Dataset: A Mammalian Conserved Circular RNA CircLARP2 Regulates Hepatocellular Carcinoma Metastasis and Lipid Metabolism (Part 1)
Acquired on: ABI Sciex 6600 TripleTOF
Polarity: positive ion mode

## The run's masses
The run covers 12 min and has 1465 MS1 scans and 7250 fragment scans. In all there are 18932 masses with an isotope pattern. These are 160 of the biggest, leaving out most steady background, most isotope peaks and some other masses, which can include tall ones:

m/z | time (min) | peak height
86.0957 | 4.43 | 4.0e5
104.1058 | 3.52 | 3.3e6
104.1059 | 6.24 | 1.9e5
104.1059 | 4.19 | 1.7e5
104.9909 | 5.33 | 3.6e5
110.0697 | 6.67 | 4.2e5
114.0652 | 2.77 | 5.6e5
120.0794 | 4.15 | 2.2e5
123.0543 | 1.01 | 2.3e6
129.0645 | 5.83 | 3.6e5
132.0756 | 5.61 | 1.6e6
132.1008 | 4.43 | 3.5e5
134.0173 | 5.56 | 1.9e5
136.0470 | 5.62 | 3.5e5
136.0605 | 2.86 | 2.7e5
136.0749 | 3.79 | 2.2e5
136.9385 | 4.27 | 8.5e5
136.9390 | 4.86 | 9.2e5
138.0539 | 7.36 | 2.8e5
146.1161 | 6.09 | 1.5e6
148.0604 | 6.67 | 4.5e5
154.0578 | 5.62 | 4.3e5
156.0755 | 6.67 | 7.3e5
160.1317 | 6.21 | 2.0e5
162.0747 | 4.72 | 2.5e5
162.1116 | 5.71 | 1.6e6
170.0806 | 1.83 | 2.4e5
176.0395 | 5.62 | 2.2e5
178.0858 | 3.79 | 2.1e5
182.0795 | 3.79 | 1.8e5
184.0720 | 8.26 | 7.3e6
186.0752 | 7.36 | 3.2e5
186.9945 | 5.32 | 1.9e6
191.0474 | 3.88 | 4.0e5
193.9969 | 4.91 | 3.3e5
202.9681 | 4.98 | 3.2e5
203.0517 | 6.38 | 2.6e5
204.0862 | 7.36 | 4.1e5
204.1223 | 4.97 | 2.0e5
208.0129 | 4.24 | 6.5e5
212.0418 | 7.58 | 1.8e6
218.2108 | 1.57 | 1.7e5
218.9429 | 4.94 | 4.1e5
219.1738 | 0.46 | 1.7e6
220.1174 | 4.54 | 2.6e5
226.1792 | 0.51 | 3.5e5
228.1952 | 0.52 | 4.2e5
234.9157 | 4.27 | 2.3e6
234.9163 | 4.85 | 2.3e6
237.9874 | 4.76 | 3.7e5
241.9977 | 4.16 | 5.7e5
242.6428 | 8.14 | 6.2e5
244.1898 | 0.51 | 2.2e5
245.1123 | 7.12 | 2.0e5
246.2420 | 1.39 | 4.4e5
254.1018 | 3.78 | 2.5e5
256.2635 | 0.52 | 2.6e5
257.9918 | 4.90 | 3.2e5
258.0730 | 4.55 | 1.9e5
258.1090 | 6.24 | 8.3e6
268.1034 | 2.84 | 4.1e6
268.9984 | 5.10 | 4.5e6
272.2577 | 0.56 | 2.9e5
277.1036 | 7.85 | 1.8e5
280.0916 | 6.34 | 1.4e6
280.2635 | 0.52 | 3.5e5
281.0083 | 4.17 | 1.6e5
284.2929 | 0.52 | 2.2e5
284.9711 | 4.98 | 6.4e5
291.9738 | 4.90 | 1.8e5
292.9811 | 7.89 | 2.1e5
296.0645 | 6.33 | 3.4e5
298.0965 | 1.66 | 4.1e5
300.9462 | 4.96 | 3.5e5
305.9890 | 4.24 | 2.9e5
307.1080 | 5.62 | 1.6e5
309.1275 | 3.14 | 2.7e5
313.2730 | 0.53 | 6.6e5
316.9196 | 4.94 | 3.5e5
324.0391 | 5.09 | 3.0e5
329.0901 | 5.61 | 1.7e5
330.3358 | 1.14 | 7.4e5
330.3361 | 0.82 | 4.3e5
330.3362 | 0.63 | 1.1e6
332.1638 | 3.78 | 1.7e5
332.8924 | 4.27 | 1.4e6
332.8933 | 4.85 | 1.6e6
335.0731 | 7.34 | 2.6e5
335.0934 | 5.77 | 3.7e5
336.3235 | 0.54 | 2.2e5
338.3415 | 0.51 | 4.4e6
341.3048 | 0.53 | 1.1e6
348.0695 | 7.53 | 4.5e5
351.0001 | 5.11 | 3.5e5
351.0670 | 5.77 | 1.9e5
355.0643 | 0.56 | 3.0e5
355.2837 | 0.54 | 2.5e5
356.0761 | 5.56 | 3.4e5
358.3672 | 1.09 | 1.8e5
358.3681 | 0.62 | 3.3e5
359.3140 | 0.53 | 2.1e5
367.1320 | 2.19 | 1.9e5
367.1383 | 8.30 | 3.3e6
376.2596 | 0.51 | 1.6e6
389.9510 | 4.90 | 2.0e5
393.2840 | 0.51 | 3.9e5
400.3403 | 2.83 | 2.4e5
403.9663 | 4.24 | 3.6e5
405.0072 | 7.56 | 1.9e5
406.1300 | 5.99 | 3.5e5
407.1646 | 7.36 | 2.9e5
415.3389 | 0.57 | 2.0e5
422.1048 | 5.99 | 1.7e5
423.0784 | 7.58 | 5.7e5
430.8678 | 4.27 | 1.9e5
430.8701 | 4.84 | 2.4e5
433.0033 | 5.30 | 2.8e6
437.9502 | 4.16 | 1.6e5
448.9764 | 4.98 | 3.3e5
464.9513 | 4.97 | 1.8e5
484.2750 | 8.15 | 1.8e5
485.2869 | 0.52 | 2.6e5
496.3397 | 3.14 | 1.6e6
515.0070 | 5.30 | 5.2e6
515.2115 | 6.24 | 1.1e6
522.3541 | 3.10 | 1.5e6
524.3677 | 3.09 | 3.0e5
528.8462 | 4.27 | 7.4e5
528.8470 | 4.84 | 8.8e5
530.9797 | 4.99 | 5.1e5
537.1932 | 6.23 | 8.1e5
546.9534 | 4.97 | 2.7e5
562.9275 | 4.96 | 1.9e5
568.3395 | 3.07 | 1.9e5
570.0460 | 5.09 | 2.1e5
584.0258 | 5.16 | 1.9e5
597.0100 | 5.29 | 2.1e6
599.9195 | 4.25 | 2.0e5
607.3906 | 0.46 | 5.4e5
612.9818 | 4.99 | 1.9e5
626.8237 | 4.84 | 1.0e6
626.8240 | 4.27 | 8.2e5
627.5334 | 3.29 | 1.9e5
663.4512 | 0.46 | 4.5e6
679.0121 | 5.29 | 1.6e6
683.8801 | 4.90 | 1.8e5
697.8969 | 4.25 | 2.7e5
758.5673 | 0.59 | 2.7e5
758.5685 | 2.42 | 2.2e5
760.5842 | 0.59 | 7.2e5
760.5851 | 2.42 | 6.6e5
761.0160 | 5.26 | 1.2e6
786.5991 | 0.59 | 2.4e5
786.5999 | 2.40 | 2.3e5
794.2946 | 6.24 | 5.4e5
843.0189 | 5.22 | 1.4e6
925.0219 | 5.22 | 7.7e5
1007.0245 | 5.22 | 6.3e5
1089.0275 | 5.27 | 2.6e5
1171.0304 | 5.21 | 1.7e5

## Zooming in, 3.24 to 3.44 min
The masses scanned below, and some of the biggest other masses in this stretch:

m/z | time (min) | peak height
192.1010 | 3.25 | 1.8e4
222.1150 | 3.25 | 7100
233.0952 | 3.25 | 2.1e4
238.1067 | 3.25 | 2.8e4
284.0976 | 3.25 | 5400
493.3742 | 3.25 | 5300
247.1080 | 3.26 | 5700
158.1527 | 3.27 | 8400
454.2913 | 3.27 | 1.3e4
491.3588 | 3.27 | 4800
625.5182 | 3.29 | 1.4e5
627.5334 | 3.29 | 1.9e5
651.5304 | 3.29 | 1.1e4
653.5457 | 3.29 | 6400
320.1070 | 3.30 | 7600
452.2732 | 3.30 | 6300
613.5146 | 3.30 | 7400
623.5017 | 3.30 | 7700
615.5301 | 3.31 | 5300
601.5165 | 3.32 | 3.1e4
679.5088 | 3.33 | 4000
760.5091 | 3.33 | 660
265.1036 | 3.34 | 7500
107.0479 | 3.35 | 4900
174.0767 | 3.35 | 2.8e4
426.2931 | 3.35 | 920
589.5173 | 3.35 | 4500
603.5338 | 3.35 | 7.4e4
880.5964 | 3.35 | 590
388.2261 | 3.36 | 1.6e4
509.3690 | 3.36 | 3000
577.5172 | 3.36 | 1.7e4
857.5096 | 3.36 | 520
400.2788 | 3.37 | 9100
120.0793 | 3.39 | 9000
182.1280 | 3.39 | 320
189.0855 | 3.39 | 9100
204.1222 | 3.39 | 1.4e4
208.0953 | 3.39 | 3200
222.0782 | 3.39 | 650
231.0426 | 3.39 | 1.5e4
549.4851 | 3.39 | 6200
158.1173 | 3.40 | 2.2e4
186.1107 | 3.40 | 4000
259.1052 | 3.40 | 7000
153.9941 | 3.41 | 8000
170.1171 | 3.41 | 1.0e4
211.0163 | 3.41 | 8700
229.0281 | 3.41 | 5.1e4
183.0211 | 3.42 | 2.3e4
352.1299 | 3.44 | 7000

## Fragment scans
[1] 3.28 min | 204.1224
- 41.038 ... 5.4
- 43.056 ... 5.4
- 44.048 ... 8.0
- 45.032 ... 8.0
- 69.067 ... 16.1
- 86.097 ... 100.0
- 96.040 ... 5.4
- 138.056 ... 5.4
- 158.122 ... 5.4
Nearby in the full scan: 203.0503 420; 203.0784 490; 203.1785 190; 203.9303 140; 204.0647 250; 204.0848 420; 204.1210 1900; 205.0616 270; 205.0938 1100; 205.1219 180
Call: The ion is C9H18NO4+. (p = 0.98) Class: Carboxylic acids and derivatives. A better scan would help confirm this.

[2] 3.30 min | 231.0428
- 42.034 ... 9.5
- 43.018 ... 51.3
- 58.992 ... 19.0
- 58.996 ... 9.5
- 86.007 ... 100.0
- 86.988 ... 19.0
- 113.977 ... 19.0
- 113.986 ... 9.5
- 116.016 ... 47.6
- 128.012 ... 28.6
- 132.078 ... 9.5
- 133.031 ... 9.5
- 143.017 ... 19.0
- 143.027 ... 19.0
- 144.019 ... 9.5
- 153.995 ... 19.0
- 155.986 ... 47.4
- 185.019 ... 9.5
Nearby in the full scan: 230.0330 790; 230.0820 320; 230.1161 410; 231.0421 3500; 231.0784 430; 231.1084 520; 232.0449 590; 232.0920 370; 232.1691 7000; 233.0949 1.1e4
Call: Fragments with one fitting formula: 43.018 C2H3O+, 42.034 C2H4N+. No formula scored well. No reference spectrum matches.

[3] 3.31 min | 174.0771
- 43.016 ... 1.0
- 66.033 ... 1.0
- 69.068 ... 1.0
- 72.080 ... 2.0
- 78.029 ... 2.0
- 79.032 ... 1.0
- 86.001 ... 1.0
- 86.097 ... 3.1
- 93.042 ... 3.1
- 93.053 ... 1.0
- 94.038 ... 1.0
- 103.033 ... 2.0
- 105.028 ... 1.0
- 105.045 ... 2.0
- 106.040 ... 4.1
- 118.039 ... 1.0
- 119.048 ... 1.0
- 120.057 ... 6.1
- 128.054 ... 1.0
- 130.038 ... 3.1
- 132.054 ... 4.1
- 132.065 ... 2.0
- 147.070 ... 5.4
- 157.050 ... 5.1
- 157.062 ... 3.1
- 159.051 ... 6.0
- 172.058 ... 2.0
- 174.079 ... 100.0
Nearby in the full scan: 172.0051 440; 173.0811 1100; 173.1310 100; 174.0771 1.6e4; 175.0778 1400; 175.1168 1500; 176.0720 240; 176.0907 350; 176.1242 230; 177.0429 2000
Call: Neutral losses: NH3 to 157.050. Fragments with one fitting formula: 132.065 C5H10NO3+, 86.097 C5H12N+, 72.080 C4H10N+, 69.068 C5H9+. Possible markers: 86.097 (leucine or isoleucine immonium). No formula scored well. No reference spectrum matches.

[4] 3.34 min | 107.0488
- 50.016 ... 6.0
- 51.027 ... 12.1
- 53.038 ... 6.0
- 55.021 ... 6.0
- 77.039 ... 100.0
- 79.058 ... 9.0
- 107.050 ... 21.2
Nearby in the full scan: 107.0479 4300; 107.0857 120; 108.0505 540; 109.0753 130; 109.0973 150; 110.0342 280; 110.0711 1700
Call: The ion is C7H7O+. May be an in-source fragment. (p = 1.00)

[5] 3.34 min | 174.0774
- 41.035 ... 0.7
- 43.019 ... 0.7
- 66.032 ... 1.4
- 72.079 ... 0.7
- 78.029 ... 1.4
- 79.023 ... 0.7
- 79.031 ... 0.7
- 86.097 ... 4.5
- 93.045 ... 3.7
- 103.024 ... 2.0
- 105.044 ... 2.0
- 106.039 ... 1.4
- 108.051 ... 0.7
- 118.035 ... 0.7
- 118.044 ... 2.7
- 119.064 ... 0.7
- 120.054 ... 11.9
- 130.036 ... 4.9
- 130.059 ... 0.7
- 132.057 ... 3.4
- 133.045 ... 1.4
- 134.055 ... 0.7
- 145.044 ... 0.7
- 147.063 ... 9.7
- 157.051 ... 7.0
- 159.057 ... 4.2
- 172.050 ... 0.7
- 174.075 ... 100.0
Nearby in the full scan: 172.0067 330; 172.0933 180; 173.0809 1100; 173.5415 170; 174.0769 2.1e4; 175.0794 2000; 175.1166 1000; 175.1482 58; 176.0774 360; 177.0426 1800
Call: Neutral losses: NH3 to 157.051. Fragments with one fitting formula: 86.097 C5H12N+, 72.079 C4H10N+, 43.019 C2H3O+. Possible markers: 86.097 (leucine or isoleucine immonium). No formula scored well. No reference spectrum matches.

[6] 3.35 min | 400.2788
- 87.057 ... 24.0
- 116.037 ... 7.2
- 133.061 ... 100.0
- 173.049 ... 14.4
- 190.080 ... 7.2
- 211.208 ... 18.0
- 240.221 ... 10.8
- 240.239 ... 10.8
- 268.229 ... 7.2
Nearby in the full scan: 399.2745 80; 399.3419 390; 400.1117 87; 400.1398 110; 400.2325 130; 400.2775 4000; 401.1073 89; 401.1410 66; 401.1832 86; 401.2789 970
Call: Ion C20H38N3O5+, likely [M+H]+ of C20H37N3O5; structure open. (p = 0.75).
Candidates for C20H37N3O5 [M+H]+, with the chance of each: CCCCCCCCCCCCCC(=O)NCC(=O)NC(CC(N)=O)C(=O)O, p=0.42 | CCCCCCCCCCCCCC(=O)NC(CC(N)=O)C(=O)NCC(=O)O (in silico), p=0.06 | other, p=0.52

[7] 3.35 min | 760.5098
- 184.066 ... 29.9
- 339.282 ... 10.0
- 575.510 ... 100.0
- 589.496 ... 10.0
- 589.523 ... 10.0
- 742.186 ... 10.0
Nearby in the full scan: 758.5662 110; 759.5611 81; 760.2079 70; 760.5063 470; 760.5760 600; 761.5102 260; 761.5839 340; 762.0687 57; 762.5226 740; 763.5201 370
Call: Ion C40H75NO10P+, likely [M+H]+ of C40H74NO10P; structure open. (p = 0.80) Class: Glycerophospholipids. The spectrum may be mixed.

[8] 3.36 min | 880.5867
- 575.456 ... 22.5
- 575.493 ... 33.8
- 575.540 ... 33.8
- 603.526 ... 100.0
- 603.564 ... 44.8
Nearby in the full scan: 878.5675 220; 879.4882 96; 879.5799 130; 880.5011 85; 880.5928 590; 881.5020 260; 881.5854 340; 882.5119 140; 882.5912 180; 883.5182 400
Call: Ion formula probably C45H87NO13P+. A better scan would help confirm this. (p = 0.70)

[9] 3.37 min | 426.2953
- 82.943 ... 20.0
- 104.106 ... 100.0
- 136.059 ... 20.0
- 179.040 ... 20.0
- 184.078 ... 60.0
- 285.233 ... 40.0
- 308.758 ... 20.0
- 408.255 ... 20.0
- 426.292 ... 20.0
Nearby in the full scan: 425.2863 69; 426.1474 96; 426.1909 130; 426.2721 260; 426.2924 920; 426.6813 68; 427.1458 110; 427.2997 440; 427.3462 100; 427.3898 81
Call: Probably LPC O-12:0, C20H44NO6P, as [M+H]+.

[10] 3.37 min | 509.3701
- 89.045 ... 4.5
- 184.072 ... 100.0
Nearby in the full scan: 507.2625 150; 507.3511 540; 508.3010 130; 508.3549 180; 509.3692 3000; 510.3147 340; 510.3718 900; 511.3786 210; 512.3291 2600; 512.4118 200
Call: Tentatively the lipid SM 20:0;O2 (C25H53N2O6P, [M+H]+). A better scan would help confirm this. (p = 0.61)

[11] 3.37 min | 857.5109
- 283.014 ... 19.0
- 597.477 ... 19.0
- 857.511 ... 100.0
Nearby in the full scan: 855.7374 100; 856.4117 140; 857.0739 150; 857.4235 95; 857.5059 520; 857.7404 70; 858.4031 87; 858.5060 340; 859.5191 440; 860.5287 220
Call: Ion formula probably C43H79NaO13P+. A better scan would help confirm this. (p = 0.70)

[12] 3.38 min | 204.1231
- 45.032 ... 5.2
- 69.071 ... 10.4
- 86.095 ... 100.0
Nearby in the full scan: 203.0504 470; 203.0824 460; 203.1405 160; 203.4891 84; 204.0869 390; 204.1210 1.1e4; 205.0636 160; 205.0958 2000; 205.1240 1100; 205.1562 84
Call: The ion is C9H18NO4+. A better scan would help confirm this. Much of the strong signal is not assigned to this ion.

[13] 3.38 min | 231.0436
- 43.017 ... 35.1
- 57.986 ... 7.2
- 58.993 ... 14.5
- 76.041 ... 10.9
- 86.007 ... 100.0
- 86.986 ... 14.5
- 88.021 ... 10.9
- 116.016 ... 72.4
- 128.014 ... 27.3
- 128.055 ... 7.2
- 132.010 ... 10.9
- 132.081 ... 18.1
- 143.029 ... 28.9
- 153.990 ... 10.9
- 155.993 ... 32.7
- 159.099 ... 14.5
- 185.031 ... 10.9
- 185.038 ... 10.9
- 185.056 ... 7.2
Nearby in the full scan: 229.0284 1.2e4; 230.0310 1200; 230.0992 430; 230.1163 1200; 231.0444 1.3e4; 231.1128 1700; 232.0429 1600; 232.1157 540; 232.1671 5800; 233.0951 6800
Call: Neutral losses: CH2O2 to 185.038. Fragments with one fitting formula: 43.017 C2H3O+. No formula scored well. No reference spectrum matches.

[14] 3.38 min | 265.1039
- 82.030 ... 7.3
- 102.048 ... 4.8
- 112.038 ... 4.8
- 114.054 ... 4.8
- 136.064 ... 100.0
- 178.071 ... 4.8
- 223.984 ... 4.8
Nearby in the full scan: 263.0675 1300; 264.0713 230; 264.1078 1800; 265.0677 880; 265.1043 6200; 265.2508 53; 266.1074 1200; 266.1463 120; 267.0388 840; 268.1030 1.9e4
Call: No formula scored well. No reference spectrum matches.

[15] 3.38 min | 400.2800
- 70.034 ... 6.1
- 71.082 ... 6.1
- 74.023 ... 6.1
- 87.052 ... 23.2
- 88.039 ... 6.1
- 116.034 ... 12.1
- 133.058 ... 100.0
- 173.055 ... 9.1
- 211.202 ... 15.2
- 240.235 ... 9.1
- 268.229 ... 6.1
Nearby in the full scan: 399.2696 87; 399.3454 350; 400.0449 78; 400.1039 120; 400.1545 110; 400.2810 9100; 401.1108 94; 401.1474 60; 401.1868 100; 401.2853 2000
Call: Ion formula probably C20H38N3O5+. A better scan would help confirm this. Much of the strong signal is not assigned to this ion.

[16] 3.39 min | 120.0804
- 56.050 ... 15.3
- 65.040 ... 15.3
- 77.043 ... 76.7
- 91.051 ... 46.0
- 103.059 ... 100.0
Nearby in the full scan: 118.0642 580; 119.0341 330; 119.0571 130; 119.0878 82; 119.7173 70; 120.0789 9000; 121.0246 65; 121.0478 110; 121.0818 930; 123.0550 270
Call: The ion is C8H10N+. A better scan would help confirm this. Much of the strong signal is not assigned to this ion.

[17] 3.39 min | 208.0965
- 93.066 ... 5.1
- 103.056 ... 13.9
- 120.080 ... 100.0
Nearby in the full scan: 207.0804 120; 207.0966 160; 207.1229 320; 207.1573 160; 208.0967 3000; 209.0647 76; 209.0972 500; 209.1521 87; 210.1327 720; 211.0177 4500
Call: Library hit: N-acetylphenylalanine; C11H13NO3; [M+H]+; CC(=O)NC(Cc1ccccc1)C(=O)O. (Organic acids and derivatives / Carboxylic acids and derivatives)

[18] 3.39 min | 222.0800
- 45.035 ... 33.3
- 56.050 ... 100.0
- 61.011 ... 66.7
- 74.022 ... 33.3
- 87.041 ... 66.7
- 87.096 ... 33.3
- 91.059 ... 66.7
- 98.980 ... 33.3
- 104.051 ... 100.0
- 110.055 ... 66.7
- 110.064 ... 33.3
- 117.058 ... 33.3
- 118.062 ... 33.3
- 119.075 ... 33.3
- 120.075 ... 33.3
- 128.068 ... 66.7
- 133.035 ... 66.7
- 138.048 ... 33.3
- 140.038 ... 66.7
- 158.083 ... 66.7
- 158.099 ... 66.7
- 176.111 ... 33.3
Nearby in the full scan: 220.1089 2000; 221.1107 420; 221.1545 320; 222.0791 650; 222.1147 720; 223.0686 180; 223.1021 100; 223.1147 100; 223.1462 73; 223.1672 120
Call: The ion is C8H16NO4S+. A better scan would help confirm this. The spectrum may be mixed.

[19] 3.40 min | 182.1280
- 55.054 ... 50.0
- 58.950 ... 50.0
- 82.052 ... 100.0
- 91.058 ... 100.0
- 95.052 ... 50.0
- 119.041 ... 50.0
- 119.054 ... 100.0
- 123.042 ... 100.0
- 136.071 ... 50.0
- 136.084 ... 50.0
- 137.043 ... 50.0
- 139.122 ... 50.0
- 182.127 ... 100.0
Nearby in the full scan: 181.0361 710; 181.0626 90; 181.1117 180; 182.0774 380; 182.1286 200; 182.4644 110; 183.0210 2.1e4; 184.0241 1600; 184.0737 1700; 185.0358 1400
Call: Neutral losses: HNCO to 139.122. Ion formula probably C9H16N3O+. The call may need more than this one scan. Much of the strong signal is not assigned to this ion. The spectrum may be mixed.

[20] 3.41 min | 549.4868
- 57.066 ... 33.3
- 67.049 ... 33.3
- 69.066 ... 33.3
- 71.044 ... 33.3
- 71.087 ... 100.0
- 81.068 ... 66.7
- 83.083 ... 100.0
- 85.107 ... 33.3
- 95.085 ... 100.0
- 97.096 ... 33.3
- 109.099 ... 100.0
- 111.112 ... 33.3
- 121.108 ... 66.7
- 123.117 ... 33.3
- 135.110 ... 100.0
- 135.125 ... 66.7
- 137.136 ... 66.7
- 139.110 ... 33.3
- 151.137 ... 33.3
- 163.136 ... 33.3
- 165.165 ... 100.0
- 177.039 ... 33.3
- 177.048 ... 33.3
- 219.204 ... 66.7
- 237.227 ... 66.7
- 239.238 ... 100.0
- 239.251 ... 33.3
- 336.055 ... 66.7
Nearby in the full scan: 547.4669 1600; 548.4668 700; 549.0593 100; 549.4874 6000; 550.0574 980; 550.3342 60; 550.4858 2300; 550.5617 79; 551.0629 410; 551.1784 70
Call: Ion formula probably C35H65O4+.

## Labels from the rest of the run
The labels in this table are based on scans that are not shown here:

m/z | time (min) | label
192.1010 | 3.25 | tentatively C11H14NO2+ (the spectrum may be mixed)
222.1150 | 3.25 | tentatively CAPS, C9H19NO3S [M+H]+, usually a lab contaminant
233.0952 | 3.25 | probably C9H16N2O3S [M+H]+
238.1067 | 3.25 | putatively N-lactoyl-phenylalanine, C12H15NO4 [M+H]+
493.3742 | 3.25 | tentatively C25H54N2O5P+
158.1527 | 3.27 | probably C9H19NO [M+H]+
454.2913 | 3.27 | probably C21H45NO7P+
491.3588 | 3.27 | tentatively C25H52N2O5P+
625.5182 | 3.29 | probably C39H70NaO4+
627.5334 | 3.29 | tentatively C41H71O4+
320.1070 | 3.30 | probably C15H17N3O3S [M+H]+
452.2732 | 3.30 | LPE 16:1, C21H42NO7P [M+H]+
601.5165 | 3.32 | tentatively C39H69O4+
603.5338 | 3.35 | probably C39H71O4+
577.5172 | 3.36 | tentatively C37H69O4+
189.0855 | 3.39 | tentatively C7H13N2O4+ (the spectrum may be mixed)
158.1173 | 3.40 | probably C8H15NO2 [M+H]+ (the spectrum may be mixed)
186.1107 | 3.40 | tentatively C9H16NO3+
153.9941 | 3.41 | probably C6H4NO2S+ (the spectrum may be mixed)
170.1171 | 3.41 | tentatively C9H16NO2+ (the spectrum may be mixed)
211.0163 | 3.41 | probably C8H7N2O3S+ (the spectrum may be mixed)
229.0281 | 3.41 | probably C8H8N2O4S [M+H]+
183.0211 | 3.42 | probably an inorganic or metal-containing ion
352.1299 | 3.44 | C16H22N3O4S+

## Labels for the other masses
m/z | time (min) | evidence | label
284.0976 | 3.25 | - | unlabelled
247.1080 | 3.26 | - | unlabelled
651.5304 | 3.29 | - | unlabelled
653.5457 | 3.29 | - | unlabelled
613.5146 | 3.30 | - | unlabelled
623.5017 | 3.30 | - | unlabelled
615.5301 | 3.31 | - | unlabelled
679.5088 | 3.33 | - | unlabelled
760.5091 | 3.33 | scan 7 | probably C40H74NO10P [M+H]+ (the spectrum may be mixed)
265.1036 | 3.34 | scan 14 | unlabelled
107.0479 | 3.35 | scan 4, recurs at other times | C7H7O+ (perhaps background, or a peak's tail)
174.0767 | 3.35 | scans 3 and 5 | unlabelled
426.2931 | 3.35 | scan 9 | likely LPC O-12:0, C20H44NO6P [M+H]+, often an added standard
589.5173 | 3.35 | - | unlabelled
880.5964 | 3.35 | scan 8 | tentatively C45H87NO13P+
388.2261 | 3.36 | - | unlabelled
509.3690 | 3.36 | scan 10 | tentatively SM 20:0;O2, C25H53N2O6P [M+H]+
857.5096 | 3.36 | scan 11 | tentatively C43H79NaO13P+
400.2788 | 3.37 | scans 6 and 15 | probably C20H37N3O5 [M+H]+
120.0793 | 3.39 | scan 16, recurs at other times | probably C8H10N+ (the spectrum may be mixed) (perhaps background, or a peak's tail)
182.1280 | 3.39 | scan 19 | tentatively C9H16N3O+ (the spectrum may be mixed)
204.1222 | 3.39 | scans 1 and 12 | probably C9H18NO4+
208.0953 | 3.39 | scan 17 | putatively N-acetylphenylalanine, C11H13NO3 [M+H]+
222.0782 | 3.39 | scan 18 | probably C8H16NO4S+ (the spectrum may be mixed)
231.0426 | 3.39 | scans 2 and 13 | unlabelled
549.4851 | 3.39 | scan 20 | tentatively C35H65O4+
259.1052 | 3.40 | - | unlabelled